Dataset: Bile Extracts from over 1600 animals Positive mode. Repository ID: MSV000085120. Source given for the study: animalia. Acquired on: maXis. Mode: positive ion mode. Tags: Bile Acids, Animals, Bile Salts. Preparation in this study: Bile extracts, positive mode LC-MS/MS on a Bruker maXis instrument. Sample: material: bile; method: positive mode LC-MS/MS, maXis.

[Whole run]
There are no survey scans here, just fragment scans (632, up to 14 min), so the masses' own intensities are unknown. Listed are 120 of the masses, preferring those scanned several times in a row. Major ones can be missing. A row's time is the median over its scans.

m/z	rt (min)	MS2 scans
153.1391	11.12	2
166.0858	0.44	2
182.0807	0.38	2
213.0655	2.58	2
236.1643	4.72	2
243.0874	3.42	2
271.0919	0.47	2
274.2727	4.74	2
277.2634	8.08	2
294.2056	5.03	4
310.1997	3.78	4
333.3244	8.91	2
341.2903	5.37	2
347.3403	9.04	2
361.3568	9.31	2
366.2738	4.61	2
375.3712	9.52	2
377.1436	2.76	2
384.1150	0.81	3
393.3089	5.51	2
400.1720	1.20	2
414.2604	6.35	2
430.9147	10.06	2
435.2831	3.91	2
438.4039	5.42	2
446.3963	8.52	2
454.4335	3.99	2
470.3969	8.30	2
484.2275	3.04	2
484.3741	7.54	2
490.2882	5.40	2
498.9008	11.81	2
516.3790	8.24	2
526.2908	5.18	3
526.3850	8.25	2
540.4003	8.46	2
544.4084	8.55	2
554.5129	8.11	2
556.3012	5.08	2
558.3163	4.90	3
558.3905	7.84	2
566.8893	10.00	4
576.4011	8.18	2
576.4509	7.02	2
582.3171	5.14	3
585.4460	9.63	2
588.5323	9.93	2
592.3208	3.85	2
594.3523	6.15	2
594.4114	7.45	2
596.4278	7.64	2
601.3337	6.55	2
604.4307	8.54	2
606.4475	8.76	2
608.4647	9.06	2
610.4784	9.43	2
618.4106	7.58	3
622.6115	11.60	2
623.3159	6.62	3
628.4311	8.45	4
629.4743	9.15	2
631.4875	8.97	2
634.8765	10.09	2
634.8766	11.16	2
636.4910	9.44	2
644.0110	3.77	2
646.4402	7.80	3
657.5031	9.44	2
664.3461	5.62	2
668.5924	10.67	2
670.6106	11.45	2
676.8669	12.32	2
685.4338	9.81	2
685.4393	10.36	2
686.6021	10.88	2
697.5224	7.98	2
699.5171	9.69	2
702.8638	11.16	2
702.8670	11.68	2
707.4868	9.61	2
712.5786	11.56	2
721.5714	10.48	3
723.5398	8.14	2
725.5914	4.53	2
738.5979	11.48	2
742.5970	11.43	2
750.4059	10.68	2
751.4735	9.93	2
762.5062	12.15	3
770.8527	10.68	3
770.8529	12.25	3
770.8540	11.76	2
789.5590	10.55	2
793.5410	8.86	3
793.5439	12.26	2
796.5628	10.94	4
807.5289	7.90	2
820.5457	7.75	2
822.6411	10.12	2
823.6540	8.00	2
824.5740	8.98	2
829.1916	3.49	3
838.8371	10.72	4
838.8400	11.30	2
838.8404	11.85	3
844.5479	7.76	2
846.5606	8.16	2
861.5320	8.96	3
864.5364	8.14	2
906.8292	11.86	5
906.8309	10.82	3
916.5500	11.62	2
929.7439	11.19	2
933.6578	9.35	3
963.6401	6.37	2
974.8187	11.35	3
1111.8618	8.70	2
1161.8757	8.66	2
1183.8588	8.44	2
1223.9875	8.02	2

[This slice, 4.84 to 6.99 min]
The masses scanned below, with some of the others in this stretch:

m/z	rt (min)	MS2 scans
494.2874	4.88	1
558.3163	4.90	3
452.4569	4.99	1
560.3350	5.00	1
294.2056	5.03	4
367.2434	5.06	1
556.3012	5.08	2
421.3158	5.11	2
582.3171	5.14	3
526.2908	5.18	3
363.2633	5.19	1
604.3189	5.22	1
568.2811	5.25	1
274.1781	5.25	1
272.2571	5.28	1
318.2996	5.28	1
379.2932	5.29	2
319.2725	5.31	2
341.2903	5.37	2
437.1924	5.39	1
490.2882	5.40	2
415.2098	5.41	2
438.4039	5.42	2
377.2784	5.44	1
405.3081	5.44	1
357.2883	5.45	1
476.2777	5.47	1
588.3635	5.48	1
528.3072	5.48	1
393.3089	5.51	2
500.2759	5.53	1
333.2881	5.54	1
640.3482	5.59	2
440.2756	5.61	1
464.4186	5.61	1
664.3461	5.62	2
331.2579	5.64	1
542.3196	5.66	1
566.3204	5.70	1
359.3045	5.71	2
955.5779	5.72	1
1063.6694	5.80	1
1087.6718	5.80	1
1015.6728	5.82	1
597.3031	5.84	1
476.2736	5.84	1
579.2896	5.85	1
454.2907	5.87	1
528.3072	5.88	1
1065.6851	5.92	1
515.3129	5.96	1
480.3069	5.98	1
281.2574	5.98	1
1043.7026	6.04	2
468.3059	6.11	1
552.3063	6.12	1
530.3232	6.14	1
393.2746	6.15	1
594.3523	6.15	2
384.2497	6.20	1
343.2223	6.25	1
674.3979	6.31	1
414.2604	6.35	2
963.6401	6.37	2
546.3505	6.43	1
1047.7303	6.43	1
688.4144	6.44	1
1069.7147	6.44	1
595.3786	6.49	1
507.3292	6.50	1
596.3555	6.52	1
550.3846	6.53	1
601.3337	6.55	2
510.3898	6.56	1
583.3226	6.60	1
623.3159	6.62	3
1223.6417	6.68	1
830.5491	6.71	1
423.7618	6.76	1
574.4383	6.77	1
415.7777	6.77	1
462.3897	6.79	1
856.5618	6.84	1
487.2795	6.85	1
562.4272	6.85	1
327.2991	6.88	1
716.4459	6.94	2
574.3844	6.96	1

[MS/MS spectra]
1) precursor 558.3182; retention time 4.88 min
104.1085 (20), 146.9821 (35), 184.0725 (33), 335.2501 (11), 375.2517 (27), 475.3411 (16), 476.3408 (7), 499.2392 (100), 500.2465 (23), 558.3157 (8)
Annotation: Lipid PC 18:1 (C26H50NO8P, [M+Na]+); chains and positions are not fixed. (p = 0.90).
Annotated peaks:
  m/z 558.3157 precursor
  m/z 499.2392 C23H41NaO8P+ (loss of C3H9N)
  m/z 146.9821 C2H5NaO4P+

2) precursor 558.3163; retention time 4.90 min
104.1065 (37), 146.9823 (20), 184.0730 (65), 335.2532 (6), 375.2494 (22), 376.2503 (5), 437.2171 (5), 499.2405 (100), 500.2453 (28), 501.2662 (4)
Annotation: Lipid PC 18:1 (C26H50NO8P, [M+Na]+); chains and positions are not fixed. (p = 0.92).
Annotated peaks:
  m/z 499.2405 C23H41NaO8P+ (loss of C3H9N)
  m/z 375.2494 C21H36NaO4+
  m/z 335.2532 C19H36NaO3+
  m/z 146.9823 C2H5NaO4P+
  m/z 104.1065 C5H14NO+

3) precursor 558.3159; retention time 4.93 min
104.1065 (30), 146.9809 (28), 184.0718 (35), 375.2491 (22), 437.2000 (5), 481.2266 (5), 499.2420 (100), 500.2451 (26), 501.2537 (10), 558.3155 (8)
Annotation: Lipid PC 18:1 (C26H50NO8P, [M+Na]+); chains and positions are not fixed. (p = 0.94).
Annotated peaks:
  m/z 558.3155 precursor
  m/z 499.2420 C23H41NaO8P+ (loss of C3H9N)
  m/z 375.2491 C21H36NaO4+
  m/z 146.9809 C2H5NaO4P+
  m/z 104.1065 C5H14NO+

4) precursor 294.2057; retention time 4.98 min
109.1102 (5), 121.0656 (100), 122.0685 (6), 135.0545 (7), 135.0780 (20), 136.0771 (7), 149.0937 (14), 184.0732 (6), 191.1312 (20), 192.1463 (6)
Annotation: Tentative formulas, best first: C17H28NO3+, score 0.45. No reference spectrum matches.

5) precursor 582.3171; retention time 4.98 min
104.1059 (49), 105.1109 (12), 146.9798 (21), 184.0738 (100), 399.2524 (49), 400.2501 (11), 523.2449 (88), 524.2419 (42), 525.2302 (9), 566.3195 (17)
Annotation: The ion is C28H50NNaO8P+. (p = 0.98). Likely class: Glycerophospholipids. Another ion of the same compound would help confirm this.
Annotated peaks:
  m/z 524.2419 C24H40NNaO8P+ (loss of C4H10)
  m/z 523.2449 C25H41NaO8P+ (loss of C3H9N)
  m/z 104.1059 C5H14NO+

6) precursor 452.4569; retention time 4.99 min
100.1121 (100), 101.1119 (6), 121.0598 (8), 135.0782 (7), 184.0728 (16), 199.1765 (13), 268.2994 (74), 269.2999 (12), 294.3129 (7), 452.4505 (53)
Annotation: By mass alone: 100.1121 C6H14N+. Tentative formulas, best first: C28H58N3O+, score 0.22. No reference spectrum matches.

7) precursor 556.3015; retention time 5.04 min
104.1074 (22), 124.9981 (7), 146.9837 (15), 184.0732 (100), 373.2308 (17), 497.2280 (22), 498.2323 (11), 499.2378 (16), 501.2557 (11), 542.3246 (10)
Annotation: The ion is C26H48NNaO8P+. (p = 0.98). Likely class: Glycerophospholipids.
Annotated peaks:
  m/z 501.2557 C23H43NaO8P+ (loss of C3H5N)
  m/z 497.2280 C23H39NaO8P+ (loss of C3H9N)
  m/z 146.9837 C4H4O4P+
  m/z 104.1074 C5H14NO+

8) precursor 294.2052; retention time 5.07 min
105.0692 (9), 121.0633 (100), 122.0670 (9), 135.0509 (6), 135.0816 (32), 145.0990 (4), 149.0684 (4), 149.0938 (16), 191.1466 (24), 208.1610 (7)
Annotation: Best ion formula, uncertain: C17H28NO3+. Possibly formed in the source. (p = 0.71).
Annotated peaks:
  m/z 135.0816 C9H11O+
  m/z 121.0633 C8H9O+
  m/z 105.0692 C8H9+

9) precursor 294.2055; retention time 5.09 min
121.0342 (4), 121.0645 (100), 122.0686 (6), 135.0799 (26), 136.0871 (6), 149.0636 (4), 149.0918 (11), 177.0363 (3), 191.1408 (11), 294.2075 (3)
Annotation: Best ion formula, uncertain: C17H28NO3+. Possibly formed in the source. (p = 0.81).
Annotated peaks:
  m/z 294.2075 precursor
  m/z 135.0799 C9H11O+
  m/z 121.0645 C8H9O+

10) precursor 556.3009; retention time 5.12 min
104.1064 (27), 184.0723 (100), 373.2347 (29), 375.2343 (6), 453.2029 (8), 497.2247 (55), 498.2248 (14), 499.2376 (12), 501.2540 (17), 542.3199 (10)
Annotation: The ion is C26H48NNaO8P+. (p = 0.98).
Annotated peaks:
  m/z 498.2248 C22H38NNaO8P+ (loss of C4H10)
  m/z 497.2247 C23H39NaO8P+ (loss of C3H9N)
  m/z 453.2029 C21H35NaO7P+
  m/z 104.1064 C5H14NO+

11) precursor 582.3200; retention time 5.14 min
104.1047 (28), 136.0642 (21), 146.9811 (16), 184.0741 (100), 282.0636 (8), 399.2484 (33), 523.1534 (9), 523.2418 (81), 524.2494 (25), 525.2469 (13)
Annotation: Best ion formula, uncertain: C28H50NNaO8P+. Another ion of the same compound would help confirm this. (p = 0.61).
Annotated peaks:
  m/z 523.2418 C25H41NaO8P+ (loss of C3H9N)
  m/z 146.9811 C2H5NaO4P+

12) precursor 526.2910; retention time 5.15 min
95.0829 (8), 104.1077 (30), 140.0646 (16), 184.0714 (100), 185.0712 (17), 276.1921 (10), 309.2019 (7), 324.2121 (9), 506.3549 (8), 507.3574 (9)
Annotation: By mass alone: 104.1077 C5H14NO+. Possible markers: 104.1077 (choline). No confident formula. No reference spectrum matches.

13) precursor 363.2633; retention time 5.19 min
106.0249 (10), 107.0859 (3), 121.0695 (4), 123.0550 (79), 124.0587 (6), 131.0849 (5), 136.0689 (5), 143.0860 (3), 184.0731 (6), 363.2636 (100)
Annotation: Best ion formula, uncertain: C21H35N2O3+. (p = 0.52).
Annotated peaks:
  m/z 363.2636 precursor
  m/z 143.0860 C11H11+
  m/z 131.0849 C10H11+
  m/z 123.0550 C6H7N2O+
  m/z 107.0859 C8H11+

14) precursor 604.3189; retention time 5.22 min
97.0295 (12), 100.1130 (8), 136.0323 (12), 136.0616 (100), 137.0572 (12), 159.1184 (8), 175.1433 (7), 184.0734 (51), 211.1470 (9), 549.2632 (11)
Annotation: By mass alone: 100.1130 C6H14N+, 97.0295 C5H5O2+. No confident formula. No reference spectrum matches.

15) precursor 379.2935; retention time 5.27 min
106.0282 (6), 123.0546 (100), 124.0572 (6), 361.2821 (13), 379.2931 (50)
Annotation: Level 4: C22H38N2O3 | [M+H]+.
Annotated peaks:
  m/z 379.2931 precursor
  m/z 361.2821 C22H37N2O2+ (loss of H2O)
  m/z 123.0546 C6H7N2O+
  m/z 106.0282 C6H4NO+

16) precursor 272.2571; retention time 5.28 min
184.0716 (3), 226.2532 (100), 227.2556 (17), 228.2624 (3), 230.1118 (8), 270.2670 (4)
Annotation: Neutral losses: CH2O2 to 226.2532. Tentative formulas, best first: C16H34NO2+, score 0.42. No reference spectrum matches.

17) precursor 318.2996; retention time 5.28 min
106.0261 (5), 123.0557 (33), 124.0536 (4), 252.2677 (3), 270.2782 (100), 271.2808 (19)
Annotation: Best ion formula, uncertain: C18H40NO3+. (p = 0.84).
Annotated peaks:
  m/z 270.2782 C17H36NO+ (loss of CH4O2)

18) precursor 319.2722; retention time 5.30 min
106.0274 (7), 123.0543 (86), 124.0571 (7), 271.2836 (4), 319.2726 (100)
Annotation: Best ion formula, uncertain: C20H35N2O+. (p = 0.72).
Annotated peaks:
  m/z 319.2726 precursor
  m/z 123.0543 C6H7N2O+
  m/z 106.0274 C6H4NO+

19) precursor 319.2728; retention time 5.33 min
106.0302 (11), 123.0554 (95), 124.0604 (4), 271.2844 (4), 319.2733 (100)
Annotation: Tentative formulas, best first: C20H35N2O+, score 0.31. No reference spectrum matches.

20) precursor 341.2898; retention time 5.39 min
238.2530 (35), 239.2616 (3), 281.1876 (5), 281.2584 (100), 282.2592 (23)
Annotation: Tentative formulas, best first: C18H37N4O2+, score 0.11. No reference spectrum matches.

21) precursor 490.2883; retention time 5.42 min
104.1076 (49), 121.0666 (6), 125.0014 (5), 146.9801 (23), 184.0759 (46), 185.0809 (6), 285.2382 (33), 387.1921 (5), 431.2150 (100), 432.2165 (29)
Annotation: Level 3: C22H46NO7P | [M+Na]+ | LPC 14:0 or isomer.
Annotated peaks:
  m/z 431.2150 C19H37NaO7P+ (loss of C3H9N)
  m/z 387.1921 C17H33NaO6P+
  m/z 104.1076 C5H14NO+

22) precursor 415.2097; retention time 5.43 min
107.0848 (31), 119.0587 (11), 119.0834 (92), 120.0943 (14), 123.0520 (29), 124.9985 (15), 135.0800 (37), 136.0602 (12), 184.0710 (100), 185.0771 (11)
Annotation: No confident formula. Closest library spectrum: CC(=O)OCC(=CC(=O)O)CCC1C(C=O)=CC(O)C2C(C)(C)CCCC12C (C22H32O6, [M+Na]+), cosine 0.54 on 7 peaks; too weak to name it.

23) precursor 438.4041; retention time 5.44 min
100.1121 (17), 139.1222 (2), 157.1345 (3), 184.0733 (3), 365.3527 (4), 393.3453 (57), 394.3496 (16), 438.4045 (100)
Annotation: Neutral losses: C2H7N to 393.3453. By mass alone: 157.1345 C8H17N2O+, 100.1121 C6H14N+. Tentative formulas, best first: C26H52N3O2+, score 0.10. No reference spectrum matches.

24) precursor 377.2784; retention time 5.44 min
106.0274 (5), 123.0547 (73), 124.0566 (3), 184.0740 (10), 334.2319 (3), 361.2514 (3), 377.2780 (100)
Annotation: Best ion formula, uncertain: C22H37N2O3+. (p = 0.53).
Annotated peaks:
  m/z 377.2780 precursor
  m/z 361.2514 C21H33N2O3+ (loss of CH4)
  m/z 123.0547 C6H7N2O+
  m/z 106.0274 C6H4NO+

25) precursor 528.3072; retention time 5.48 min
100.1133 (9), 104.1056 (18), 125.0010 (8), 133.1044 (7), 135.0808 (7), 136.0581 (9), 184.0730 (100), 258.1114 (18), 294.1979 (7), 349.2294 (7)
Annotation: [M+H]+ of LPC 19:5, C27H46NO7P (rule-based lipid annotation).
Annotated peaks:
  m/z 135.0808 C9H11O+
  m/z 125.0010 C2H6O4P+
  m/z 104.1056 C5H14NO+
  m/z 100.1133 C6H14N+

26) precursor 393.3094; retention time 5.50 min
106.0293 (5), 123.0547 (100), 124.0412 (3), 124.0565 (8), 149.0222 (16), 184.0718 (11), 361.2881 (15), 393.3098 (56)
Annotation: Tentative formulas, best first: C23H41N2O3+, score 0.48. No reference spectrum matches.

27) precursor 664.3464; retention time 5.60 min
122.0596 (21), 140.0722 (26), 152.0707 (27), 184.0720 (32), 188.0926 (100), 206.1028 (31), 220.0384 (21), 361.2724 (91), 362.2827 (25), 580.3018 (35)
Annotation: C31H55NO12P+; most likely C31H54NO12P as [M+H]+. No structure assigned. (p = 0.88).
Annotated peaks:
  m/z 580.3018 C30H47NO8P+
  m/z 361.2724 C23H37O3+
  m/z 206.1028 C8H16NO5+
  m/z 188.0926 C8H14NO4+
  m/z 152.0707 C8H10NO2+
  m/z 122.0596 C7H8NO+
Ranked candidates for C31H54NO12P [M+H]+:
  CCCCCC=CCC=CCC=CCC=CCCCC(=O)OC(CO)COP(=O)(O)OCCNCC1(O)OCC(O)C(O)C1O (in silico) (0.16)
  CCCCCC=CCC=CCC=CCC=CCCCC(=O)OCC(O)COP(=O)(O)OCCNCC1(O)OCC(O)C(O)C1O (in silico) (0.05)
  something else (0.79)

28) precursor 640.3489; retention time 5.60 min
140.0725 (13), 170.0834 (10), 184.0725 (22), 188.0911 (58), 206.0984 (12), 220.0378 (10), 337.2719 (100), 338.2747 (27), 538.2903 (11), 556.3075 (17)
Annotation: C29H55NO12P+; most likely C29H54NO12P as [M+H]+. No structure assigned. (p = 0.94).
Annotated peaks:
  m/z 337.2719 C21H37O3+
  m/z 188.0911 C8H14NO4+
Ranked candidates for C29H54NO12P [M+H]+:
  CCCCCC=CCC=CCCCCCCCC(=O)OCC(O)COP(=O)(O)OCCNCC1(O)OCC(O)C(O)C1O (0.44)
  CCCCCC=CCC=CCCCCCCCC(=O)OC(CO)COP(=O)(O)OCCNCC1(O)OCC(O)C(O)C1O (0.27)
  Hexosyl LPE 18:2, CCCCCC=CCC=CCCCCCCCC(=O)OC(CO)COP(=O)(O)OCCNC1OC(CO)C(O)C(O)C1O (0.06)
  something else (0.23)

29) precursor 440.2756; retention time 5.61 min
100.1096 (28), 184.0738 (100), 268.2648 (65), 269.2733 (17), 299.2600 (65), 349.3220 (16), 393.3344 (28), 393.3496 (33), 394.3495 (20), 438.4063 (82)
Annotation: Best ion formula, uncertain: C20H43NO7P+.

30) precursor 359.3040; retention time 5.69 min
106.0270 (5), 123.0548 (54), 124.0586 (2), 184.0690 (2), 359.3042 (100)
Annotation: Tentative formulas, best first: C23H39N2O+, score 0.54. The first would be C23H38N2O as [M+H]+. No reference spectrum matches.

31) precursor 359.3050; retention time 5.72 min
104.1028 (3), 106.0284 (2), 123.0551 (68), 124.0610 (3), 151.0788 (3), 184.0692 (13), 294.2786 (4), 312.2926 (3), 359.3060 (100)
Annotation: Best ion formula, uncertain: C23H39N2O+. Another ion of the same compound would help confirm this. (p = 0.65).
Annotated peaks:
  m/z 359.3060 precursor
  m/z 294.2786 C19H36NO+ (loss of C4H3N)
  m/z 123.0551 C6H7N2O+

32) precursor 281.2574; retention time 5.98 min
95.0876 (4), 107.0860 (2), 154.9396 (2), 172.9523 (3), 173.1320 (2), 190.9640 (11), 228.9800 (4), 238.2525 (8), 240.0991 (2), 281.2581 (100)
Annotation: Neutral losses: HNCO to 238.2525. By mass alone: 107.0860 C8H11+. No confident formula. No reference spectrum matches.

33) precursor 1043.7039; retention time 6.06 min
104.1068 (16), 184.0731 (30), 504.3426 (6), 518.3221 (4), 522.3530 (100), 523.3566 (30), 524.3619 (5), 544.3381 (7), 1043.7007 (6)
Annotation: The ion is C52H105N2O14P2+. Some main peaks are unassigned, so the spectrum may be mixed.

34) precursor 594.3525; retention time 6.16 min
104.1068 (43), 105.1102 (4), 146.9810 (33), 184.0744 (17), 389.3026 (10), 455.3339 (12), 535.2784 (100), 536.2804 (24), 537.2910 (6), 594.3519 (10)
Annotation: Tentatively the lipid LPC 22:4 (C30H54NO7P, [M+Na]+). (p = 0.52).
Annotated peaks:
  m/z 594.3519 precursor
  m/z 537.2910 C27H47NaO7P+ (loss of C3H7N)
  m/z 535.2784 C27H45NaO7P+ (loss of C3H9N)
  m/z 146.9810 C2H5NaO4P+
  m/z 104.1068 C5H14NO+

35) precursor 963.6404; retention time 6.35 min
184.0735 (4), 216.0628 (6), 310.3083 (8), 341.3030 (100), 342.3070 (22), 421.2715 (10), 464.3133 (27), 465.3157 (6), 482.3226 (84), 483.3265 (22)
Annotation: The ion is C46H97N2O14P2+. (p = 0.95).
Annotated peaks:
  m/z 341.3030 C21H41O3+
  m/z 310.3083 C20H40NO+
  m/z 216.0628 C5H15NO6P+

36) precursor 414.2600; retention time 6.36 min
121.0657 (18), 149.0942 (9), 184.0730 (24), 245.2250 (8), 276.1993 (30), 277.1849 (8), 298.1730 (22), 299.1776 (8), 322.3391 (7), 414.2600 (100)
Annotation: By mass alone: 121.0657 C8H9O+. No confident formula. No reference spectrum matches.

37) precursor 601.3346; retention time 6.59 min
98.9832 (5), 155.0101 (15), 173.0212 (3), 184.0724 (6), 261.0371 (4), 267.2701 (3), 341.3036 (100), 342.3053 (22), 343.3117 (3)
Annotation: Likely the lipid LPI 18:0 (C27H53O12P, [M+H]+). (p = 0.78).
Annotated peaks:
  m/z 341.3036 C21H41O3+
  m/z 155.0101 C3H8O5P+
  m/z 98.9832 H4O4P+

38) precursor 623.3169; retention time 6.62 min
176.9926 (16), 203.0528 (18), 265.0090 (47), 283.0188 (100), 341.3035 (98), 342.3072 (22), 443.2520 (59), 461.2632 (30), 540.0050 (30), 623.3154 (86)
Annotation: Comes out with scan 37, and together they fit one molecule, C27H53O12P, as [M+H]+ there and [M+Na]+ here. Tentatively the lipid LPI 18:0 (C27H53O12P, [M+Na]+). (p = 0.67).
Annotated peaks:
  m/z 623.3154 precursor
  m/z 461.2632 C21H43NaO7P+
  m/z 443.2520 C21H41NaO6P+
  m/z 341.3035 C21H41O3+
  m/z 203.0528 C6H12NaO6+
  m/z 176.9926 C3H7NaO5P+

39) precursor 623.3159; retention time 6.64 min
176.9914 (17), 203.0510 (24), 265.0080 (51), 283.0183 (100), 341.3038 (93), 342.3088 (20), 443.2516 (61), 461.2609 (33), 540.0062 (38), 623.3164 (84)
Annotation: Comes out with scan 37, and together they fit one molecule, C27H53O12P, as [M+H]+ there and [M+Na]+ here. Tentatively the lipid LPI 18:0 (C27H53O12P, [M+Na]+). (p = 0.67).
Annotated peaks:
  m/z 623.3164 precursor
  m/z 443.2516 C21H41NaO6P+
  m/z 341.3038 C21H41O3+
  m/z 283.0183 C6H13NaO9P+
  m/z 265.0080 C6H11NaO8P+
  m/z 203.0510 C6H12NaO6+
  m/z 176.9914 C3H7NaO5P+

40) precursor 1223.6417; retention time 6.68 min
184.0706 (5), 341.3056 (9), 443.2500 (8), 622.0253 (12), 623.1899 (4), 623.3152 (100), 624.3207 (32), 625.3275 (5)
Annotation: The ion is C54H106NaO24P2+. Another ion of the same compound would help confirm this. Some main peaks are unassigned, so the spectrum may be mixed.

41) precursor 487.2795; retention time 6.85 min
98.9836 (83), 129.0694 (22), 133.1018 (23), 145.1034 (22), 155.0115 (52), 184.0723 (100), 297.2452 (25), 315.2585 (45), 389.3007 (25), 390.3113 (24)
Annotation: By mass alone: 133.1018 C10H13+. No confident formula. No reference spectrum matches.

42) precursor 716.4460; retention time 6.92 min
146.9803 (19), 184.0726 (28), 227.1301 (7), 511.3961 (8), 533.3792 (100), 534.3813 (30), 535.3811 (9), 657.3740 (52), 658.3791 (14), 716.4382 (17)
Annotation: Tentatively the lipid PC 27:1;O2 (C35H68NO10P, [M+Na]+). Another ion of the same compound would help confirm this. (p = 0.66).
Annotated peaks:
  m/z 657.3740 C32H59NaO10P+ (loss of C3H9N)

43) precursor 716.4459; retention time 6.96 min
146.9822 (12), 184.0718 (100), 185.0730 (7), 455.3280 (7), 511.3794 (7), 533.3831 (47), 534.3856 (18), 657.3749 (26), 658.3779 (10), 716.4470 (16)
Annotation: The ion is C35H68NNaO10P+. Another ion of the same compound would help confirm this. (p = 0.90).
Annotated peaks:
  m/z 716.4470 precursor
  m/z 657.3749 C32H59NaO10P+ (loss of C3H9N)
  m/z 146.9822 C2H5NaO4P+

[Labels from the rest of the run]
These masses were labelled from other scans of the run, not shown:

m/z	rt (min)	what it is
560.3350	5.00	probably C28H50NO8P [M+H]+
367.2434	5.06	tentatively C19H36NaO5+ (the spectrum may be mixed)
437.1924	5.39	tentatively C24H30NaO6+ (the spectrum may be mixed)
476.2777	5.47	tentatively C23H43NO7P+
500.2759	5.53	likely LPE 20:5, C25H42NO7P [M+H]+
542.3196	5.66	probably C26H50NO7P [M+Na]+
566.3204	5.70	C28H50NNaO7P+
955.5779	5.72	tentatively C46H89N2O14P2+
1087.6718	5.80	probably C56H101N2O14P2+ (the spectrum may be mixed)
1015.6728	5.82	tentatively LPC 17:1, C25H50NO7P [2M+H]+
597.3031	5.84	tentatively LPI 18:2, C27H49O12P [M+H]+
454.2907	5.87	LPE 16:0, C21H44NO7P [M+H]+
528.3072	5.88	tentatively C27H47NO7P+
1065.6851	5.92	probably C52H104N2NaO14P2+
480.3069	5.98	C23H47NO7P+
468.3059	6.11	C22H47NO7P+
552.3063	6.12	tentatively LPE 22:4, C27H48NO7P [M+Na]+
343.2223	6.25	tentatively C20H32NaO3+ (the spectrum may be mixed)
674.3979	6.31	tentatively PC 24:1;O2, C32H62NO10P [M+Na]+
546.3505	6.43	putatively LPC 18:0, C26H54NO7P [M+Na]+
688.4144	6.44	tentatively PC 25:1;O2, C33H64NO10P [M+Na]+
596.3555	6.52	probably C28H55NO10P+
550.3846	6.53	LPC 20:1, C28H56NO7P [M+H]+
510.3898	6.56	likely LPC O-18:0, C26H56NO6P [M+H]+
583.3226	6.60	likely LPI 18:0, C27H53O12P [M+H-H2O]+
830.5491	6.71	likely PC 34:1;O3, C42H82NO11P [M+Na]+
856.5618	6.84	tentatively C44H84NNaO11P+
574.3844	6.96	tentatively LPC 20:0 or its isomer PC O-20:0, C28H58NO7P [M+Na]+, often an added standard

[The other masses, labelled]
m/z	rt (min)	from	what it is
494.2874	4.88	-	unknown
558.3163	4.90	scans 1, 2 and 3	PC 18:1, C26H50NO8P [M+Na]+
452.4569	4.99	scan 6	unknown
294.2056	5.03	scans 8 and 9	tentatively C17H28NO3+
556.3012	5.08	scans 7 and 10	C26H48NNaO8P+
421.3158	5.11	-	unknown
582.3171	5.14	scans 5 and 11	probably C28H50NNaO8P+
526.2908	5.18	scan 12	unknown
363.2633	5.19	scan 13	tentatively C21H35N2O3+
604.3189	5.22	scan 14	unknown
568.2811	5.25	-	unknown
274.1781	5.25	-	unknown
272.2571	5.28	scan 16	unknown
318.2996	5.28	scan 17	tentatively C18H40NO3+
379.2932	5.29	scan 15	probably C22H38N2O3 [M+H]+
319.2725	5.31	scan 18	tentatively C20H35N2O+
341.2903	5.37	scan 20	unknown
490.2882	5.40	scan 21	tentatively LPC 14:0 or an isomer, C22H46NO7P [M+Na]+
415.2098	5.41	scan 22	unknown
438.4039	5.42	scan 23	unknown
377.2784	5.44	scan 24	tentatively C22H37N2O3+
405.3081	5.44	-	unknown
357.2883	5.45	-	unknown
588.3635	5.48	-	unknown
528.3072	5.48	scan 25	LPC 19:5, C27H46NO7P [M+H]+
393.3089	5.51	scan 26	unknown
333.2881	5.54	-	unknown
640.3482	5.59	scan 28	probably C29H54NO12P [M+H]+
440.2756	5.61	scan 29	tentatively C20H43NO7P+
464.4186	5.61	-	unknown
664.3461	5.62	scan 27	probably C31H54NO12P [M+H]+
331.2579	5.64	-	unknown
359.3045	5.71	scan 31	tentatively C23H39N2O+
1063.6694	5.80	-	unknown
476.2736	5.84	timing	probably [M+Na]+ of the molecule that gives 454.2907 (LPE 16:0)
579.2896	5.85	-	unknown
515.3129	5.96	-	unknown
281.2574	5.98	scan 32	unknown
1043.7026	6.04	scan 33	probably C52H105N2O14P2+ (the spectrum may be mixed)
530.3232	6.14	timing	probably [M+H]+ of the molecule that gives 552.3063 (tentatively LPE 22:4)
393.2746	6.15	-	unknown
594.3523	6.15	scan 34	tentatively LPC 22:4, C30H54NO7P [M+Na]+
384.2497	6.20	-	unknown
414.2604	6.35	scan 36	unknown
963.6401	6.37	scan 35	C46H97N2O14P2+
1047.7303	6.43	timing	probably [2M+H]+ of the molecule that gives 546.3505 (putatively LPC 18:0)
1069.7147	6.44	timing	probably [2M+Na]+ of the molecule that gives 546.3505 (putatively LPC 18:0)
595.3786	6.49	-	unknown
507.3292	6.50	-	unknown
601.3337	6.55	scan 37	likely LPI 18:0, C27H53O12P [M+H]+
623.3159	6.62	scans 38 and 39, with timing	probably [M+Na]+ of the molecule that gives 601.3337 (likely LPI 18:0)
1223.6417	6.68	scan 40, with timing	probably [2M+Na]+ of the molecule that gives 583.3226 (likely LPI 18:0)
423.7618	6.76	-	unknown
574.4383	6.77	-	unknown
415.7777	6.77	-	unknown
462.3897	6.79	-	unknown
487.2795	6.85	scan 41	unknown
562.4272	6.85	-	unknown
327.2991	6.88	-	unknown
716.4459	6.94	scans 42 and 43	tentatively PC 27:1;O2, C35H68NO10P [M+Na]+

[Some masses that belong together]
- At 5.87 min, 2 masses probably come from one molecule, LPE 16:0 (C21H44NO7P): 454.2907 [M+H]+ and 476.2736 [M+Na]+.
- At 6.12 min, 2 masses probably come from one molecule, tentatively LPE 22:4 (C27H48NO7P): 552.3063 [M+Na]+ and 530.3232 [M+H]+.
- At 6.43 min, 3 masses probably come from one molecule, putatively LPC 18:0 (C26H54NO7P): 546.3505 [M+Na]+, 1047.7303 [2M+H]+ and 1069.7147 [2M+Na]+.
- At 6.55 min, 2 masses probably come from one molecule, likely LPI 18:0 (C27H53O12P): 601.3337 [M+H]+ and 623.3159 [M+Na]+.
- At 6.60 min, 2 masses probably come from one molecule, likely LPI 18:0 (C27H53O12P): 583.3226 [M+H-H2O]+ and 1223.6417 [2M+Na]+.